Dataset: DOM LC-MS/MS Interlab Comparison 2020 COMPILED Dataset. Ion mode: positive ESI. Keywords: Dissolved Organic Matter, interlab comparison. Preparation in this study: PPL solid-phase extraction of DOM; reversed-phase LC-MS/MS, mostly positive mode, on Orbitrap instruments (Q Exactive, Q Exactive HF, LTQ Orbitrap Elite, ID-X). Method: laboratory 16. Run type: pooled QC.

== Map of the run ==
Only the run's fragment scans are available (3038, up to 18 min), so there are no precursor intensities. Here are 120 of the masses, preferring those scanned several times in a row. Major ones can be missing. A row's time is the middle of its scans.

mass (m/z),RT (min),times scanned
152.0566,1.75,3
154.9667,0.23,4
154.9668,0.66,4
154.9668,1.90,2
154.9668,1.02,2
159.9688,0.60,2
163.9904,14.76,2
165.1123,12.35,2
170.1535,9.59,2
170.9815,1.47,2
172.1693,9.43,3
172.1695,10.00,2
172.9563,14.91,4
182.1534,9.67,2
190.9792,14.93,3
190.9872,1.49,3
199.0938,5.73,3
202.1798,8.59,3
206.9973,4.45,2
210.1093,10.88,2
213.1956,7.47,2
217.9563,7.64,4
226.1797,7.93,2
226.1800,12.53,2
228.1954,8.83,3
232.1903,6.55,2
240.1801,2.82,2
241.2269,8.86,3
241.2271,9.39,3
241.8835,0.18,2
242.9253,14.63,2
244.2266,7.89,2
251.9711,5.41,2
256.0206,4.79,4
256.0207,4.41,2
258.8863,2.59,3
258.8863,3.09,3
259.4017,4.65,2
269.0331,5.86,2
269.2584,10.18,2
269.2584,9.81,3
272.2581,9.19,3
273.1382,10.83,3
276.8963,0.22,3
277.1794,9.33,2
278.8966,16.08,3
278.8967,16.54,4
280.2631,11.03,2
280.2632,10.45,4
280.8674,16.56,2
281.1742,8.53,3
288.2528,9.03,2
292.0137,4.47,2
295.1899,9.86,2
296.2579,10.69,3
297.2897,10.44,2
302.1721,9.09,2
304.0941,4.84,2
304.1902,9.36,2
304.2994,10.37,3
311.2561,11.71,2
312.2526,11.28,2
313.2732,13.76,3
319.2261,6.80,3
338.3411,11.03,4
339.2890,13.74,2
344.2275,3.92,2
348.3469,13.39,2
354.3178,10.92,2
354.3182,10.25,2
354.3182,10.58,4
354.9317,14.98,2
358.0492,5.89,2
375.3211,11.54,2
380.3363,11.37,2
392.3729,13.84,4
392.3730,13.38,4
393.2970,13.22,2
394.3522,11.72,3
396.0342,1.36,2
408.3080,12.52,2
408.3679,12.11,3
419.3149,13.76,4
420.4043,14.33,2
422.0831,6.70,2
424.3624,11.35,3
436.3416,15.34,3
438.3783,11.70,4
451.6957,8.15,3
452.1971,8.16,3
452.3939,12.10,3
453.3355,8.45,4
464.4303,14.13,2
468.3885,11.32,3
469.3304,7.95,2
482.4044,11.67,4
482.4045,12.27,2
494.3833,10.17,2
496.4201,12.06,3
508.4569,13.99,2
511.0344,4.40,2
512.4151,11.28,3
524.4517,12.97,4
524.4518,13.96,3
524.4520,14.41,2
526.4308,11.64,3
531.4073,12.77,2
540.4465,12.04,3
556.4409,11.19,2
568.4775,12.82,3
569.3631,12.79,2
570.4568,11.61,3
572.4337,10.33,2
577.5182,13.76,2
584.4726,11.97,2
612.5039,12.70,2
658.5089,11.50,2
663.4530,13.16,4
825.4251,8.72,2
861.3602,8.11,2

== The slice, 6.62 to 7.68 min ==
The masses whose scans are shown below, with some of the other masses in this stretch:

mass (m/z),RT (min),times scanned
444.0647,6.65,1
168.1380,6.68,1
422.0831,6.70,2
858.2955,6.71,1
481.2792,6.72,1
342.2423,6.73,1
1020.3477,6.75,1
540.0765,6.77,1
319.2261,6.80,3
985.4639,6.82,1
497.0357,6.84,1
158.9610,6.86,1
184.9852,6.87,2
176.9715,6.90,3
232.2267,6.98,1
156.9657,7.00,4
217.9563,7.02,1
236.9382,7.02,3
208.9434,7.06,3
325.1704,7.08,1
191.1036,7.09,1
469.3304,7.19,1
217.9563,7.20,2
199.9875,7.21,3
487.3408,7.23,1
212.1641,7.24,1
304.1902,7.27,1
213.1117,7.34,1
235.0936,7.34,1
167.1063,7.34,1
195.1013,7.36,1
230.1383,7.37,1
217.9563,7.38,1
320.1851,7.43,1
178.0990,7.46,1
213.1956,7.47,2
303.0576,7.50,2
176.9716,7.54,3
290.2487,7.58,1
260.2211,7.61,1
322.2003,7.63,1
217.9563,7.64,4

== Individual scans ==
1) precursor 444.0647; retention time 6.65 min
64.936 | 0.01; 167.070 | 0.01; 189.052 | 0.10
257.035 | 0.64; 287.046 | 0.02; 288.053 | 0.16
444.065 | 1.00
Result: C18H19N3NaO5S2+; most likely C18H19N3O5S2 as [M+Na]+. No structure assigned. Class: Benzene and substituted derivatives. Another ion of the same compound would help confirm this.
Annotated peaks:
444.065 precursor
288.053 C12H13N2NaO3S+•

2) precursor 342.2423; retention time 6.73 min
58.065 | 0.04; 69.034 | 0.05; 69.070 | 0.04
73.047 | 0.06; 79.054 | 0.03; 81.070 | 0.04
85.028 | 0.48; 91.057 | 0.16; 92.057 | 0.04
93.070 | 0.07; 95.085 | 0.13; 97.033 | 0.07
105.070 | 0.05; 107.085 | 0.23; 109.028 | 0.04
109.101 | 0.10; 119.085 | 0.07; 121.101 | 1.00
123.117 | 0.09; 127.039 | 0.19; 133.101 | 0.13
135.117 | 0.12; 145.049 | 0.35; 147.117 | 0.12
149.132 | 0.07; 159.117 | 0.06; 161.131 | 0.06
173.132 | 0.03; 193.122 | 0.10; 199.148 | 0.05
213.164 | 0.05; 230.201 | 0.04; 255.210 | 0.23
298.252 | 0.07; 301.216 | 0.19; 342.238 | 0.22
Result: No formula scored well. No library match.

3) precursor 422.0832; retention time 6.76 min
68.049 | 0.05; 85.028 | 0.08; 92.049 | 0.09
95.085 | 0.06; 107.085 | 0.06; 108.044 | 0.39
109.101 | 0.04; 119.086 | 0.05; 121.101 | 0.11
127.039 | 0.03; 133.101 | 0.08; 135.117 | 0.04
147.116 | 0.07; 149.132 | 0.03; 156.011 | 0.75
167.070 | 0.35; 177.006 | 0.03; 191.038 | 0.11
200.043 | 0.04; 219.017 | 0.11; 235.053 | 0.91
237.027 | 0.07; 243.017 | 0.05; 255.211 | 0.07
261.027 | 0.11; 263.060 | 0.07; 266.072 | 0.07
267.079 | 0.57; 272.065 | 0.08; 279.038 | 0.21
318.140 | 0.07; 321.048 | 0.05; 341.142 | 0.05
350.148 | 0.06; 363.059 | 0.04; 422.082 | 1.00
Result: Elutes with scan 1, and together they fit one molecule, C18H19N3O5S2, as [M+Na]+ there and [M+H]+ here. The ion is then C18H20N3O5S2+.
Annotated peaks:
422.082 precursor
279.038 C13H13NO2S2+•
272.065 C13H10N3O4+
267.079 C12H15N2O3S+
261.027 C13H11NOS2+•
235.053 C11H11N2O2S+
219.017 C11H9NS2+•
167.070 C9H11O3+
156.011 C6H6NO2S+
147.116 C11H15+
133.101 C10H13+
121.101 C9H13+
119.086 C9H11+
108.044 C6H6NO+
107.085 C8H11+
95.085 C7H11+
92.049 C6H6N+
85.028 C4H5O2+
68.049 C4H6N+

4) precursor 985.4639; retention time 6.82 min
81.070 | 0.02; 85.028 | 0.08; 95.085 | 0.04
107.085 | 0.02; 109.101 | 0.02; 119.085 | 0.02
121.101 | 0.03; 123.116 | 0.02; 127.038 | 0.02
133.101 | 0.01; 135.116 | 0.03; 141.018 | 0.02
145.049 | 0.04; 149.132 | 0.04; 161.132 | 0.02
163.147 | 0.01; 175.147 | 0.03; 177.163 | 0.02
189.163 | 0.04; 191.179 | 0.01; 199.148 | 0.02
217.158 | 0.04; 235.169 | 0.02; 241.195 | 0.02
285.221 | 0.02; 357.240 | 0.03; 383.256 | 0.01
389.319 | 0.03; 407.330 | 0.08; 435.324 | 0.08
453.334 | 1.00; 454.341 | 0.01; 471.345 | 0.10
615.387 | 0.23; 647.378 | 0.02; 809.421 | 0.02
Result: [M+H]+ of C48H72O21; a weak lead is CC1(C(=O)OC2OC(CO)C(O)C(O)C2O)CCC2(C)CCC3(C)C(=CC(=O)C4C5(C)CCC(OC6OC(C(=O)O)C(O)C(O)C6OC6OC(C(=O)O)C(O)C(O)C6O)C(C)(C)C5CCC43C)C2C1 or something close to it.
Annotated peaks:
615.387 C36H55O8+
471.345 C30H47O4+
453.334 C30H45O3+
435.324 C30H43O2+
407.330 C29H43O+
217.158 C15H21O+
189.163 C14H21+
149.132 C11H17+
95.085 C7H11+
85.028 C4H5O2+
Structure candidates for C48H72O21 [M+H]+, most likely first:
CC1(C(=O)OC2OC(CO)C(O)C(O)C2O)CCC2(C)CCC3(C)C(=CC(=O)C4C5(C)CCC(OC6OC(C(=O)O)C(O)C(O)C6OC6OC(C(=O)O)C(O)C(O)C6O)C(C)(C)C5CCC43C)C2C1, p=32%
CC1(C(=O)O)CCC2(C)CCC3(C)C(=CC(=O)C4C5(C)CCC(OC6OC(C(=O)O)C(O)C(O)C6OC6OC(C(=O)O)C(O)C(O)C6OC6OC(CO)C(O)C(O)C6O)C(C)(C)C5CCC43C)C2C1, p=6%
not listed, p=62%

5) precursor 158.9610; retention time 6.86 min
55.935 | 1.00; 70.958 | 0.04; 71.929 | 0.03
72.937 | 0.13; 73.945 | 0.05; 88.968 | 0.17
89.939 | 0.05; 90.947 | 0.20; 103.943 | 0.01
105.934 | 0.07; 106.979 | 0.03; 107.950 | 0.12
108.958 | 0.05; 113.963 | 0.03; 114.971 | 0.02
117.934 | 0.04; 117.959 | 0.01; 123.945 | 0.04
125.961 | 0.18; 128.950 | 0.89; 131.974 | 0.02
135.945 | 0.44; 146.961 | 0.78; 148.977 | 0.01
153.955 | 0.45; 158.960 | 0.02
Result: Likely inorganic or metal-containing ion.

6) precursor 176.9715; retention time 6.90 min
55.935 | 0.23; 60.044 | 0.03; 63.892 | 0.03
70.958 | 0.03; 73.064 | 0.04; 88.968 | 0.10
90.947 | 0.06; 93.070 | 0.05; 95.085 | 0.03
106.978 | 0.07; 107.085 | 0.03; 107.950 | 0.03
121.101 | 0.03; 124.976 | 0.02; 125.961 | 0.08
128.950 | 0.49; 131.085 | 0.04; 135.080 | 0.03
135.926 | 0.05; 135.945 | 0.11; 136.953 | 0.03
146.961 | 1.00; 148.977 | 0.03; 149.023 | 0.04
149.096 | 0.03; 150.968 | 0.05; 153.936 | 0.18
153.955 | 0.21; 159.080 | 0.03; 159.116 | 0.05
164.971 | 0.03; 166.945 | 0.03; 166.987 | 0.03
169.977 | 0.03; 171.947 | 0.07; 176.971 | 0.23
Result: Likely inorganic or metal-containing ion.

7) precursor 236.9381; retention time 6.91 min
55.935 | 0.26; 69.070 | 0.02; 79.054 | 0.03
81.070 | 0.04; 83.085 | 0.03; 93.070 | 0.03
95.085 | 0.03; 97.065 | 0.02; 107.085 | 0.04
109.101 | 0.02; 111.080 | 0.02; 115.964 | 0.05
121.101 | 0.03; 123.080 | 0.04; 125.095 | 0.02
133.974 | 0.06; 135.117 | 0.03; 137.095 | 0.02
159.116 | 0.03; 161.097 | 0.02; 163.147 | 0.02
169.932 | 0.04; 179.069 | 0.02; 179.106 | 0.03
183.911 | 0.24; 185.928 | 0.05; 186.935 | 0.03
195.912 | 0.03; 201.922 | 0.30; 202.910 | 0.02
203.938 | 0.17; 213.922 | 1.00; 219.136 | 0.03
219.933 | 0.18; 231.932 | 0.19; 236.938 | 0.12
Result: Likely inorganic or metal-containing ion.

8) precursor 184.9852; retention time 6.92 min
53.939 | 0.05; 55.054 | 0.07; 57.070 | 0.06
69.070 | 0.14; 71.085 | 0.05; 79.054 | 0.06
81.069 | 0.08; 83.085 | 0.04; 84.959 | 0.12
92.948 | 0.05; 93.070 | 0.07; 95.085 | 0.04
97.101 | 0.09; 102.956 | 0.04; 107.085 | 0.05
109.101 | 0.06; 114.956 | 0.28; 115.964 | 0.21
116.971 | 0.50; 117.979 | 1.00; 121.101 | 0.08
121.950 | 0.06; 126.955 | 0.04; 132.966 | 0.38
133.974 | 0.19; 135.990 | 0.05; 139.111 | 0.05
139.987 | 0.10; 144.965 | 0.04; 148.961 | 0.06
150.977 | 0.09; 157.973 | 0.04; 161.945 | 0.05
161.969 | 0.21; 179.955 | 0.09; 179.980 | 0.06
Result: Likely inorganic or metal-containing ion.

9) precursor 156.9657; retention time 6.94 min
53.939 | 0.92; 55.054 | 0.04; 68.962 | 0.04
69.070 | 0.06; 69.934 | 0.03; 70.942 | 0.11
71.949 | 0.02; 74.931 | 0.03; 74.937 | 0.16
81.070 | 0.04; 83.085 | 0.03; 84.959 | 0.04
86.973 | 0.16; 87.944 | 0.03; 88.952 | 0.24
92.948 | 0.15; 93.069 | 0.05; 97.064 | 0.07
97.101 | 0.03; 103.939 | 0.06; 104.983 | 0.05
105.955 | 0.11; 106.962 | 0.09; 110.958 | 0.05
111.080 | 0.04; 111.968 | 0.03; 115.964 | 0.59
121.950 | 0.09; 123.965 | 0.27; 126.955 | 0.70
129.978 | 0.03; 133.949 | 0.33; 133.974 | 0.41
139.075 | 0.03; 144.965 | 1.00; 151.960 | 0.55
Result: Likely inorganic or metal-containing ion.

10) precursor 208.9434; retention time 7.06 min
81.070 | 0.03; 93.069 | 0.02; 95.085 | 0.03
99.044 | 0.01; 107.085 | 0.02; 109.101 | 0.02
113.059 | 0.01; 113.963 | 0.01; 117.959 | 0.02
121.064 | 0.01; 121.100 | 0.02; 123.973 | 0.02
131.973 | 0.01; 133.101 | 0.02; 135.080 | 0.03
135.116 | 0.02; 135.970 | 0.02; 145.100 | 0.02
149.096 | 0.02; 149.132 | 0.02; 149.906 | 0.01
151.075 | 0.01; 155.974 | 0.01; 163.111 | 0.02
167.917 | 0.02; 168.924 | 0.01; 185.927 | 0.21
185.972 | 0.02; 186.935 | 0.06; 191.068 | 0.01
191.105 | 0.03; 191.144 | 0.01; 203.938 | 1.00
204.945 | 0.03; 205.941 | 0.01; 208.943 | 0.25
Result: Likely inorganic or metal-containing ion.

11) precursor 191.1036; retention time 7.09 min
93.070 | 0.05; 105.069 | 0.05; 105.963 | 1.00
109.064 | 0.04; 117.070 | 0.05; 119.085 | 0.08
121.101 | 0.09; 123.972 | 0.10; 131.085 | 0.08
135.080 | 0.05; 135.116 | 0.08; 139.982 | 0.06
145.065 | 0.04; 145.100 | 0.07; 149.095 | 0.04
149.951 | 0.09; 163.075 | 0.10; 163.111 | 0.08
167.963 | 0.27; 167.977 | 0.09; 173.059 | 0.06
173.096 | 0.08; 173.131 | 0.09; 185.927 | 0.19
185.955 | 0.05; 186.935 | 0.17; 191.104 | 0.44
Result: Ion formula probably C10H16NaO2+. Another ion of the same compound would help confirm this. Much of the strong signal is not assigned to this ion.

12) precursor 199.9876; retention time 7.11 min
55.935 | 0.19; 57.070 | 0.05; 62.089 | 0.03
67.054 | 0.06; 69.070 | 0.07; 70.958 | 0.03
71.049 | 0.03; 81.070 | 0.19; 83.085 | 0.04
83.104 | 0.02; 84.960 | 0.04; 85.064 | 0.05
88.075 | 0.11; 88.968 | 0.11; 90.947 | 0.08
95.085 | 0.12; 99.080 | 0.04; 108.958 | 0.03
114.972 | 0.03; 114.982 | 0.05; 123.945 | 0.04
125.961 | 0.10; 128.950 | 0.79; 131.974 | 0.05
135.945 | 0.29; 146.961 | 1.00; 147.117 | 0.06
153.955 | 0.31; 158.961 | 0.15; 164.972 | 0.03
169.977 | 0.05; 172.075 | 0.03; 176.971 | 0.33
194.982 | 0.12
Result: Likely inorganic or metal-containing ion.

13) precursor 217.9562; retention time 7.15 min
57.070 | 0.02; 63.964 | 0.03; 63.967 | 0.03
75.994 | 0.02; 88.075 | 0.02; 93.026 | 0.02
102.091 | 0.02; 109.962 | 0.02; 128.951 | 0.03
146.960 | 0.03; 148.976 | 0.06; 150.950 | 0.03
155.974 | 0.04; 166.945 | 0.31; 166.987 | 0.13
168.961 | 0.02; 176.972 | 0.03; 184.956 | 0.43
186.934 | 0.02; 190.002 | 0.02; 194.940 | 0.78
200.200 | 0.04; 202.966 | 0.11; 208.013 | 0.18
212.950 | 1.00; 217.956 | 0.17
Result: Likely inorganic or metal-containing ion.

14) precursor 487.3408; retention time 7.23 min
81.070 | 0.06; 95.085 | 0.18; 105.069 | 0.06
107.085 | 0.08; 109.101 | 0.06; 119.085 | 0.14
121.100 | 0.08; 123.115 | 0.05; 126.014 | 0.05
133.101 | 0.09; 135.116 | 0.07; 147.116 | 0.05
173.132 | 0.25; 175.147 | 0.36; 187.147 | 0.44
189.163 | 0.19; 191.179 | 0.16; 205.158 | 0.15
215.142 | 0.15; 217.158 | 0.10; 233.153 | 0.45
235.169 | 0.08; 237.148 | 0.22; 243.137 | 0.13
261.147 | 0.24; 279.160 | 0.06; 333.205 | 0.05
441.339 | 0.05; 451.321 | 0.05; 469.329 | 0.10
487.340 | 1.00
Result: Ion formula C30H47O5+; adduct and structure open. Class: Prenol lipids.
Annotated peaks:
487.340 precursor
469.329 C30H45O4+
451.321 C30H43O3+
333.205 C20H29O4+
243.137 C16H19O2+
237.148 C14H21O3+
235.169 C15H23O2+
233.153 C15H21O2+
217.158 C15H21O+
215.142 C15H19O+
205.158 C14H21O+
191.179 C14H23+
189.163 C14H21+
187.147 C14H19+
175.147 C13H19+
173.132 C13H17+
147.116 C11H15+
135.116 C10H15+
133.101 C10H13+
121.100 C9H13+
119.085 C9H11+
109.101 C8H13+
107.085 C8H11+
105.069 C8H9+
95.085 C7H11+
81.070 C6H9+

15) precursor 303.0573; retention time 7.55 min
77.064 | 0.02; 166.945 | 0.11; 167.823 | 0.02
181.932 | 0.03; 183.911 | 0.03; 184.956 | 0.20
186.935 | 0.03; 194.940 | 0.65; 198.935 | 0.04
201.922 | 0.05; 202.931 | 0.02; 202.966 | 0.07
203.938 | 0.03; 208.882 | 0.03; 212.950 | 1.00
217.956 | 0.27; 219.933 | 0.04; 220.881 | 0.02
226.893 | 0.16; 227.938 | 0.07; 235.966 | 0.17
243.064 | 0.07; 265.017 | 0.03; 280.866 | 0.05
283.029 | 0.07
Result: Likely inorganic or metal-containing ion.

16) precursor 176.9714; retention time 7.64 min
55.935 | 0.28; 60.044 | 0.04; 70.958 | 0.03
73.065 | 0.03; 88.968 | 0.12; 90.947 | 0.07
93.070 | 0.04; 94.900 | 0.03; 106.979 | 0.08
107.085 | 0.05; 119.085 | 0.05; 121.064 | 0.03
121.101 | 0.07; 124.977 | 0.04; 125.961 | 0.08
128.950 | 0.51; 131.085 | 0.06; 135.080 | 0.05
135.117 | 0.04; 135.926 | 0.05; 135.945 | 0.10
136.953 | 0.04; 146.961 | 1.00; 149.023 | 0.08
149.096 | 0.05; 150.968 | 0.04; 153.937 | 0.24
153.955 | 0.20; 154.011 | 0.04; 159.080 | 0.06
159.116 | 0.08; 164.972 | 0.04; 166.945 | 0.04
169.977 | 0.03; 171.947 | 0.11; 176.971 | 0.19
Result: Likely inorganic or metal-containing ion.

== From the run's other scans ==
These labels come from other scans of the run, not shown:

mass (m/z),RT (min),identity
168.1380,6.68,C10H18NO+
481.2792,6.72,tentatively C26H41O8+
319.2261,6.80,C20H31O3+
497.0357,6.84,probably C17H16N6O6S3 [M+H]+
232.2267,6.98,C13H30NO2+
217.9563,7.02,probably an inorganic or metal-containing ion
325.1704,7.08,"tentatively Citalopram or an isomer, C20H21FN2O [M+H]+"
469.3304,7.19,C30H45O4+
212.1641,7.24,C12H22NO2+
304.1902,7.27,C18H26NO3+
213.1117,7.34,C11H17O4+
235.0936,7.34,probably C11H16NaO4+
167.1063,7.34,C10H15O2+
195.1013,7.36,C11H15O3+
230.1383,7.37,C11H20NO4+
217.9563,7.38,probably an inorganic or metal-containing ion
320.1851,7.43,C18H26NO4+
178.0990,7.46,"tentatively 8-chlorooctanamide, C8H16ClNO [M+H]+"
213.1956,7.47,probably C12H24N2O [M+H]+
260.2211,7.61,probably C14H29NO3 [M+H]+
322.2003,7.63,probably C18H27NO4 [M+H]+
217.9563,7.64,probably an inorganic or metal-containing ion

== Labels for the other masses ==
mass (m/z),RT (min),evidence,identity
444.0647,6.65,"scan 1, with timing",probably [M+Na]+ of the molecule that gives 422.0831 (C18H19N3O5S2)
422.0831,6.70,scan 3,probably C18H19N3O5S2 [M+H]+
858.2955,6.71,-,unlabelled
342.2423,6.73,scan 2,unlabelled
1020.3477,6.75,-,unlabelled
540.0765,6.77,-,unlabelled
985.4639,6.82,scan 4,"tentatively CC1(C(=O)OC2OC(CO)C(O)C(O)C2O)CCC2(C)CCC3(C)C(=CC(=O)C4C5(C)CCC(OC6OC(C(=O)O)C(O)C(O)C6OC6OC(C(=O)O)C(O)C(O)C6O)C(C)(C)C5CCC43C)C2C1 or an isomer, C48H72O21 [M+H]+"
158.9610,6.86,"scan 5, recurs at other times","probably an inorganic or metal-containing ion (perhaps background, or a peak's tail)"
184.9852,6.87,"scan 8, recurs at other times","probably an inorganic or metal-containing ion (perhaps background, or a peak's tail)"
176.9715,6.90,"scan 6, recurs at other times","probably an inorganic or metal-containing ion (perhaps background, or a peak's tail)"
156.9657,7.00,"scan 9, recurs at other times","probably an inorganic or metal-containing ion (perhaps background, or a peak's tail)"
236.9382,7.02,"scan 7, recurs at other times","probably an inorganic or metal-containing ion (perhaps background, or a peak's tail)"
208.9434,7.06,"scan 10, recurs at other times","probably an inorganic or metal-containing ion (perhaps background, or a peak's tail)"
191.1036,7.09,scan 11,tentatively C10H16NaO2+ (the spectrum may be mixed)
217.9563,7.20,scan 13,probably an inorganic or metal-containing ion
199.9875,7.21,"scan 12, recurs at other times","probably an inorganic or metal-containing ion (perhaps background, or a peak's tail)"
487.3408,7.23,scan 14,C30H47O5+
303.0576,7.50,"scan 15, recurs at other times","probably an inorganic or metal-containing ion (perhaps background, or a peak's tail)"
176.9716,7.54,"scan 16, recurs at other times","probably an inorganic or metal-containing ion (perhaps background, or a peak's tail)"
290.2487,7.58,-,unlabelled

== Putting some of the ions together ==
- At 6.70 min, 2 masses probably come from one molecule, C18H19N3O5S2: 422.0831 [M+H]+ and 444.0647 [M+Na]+.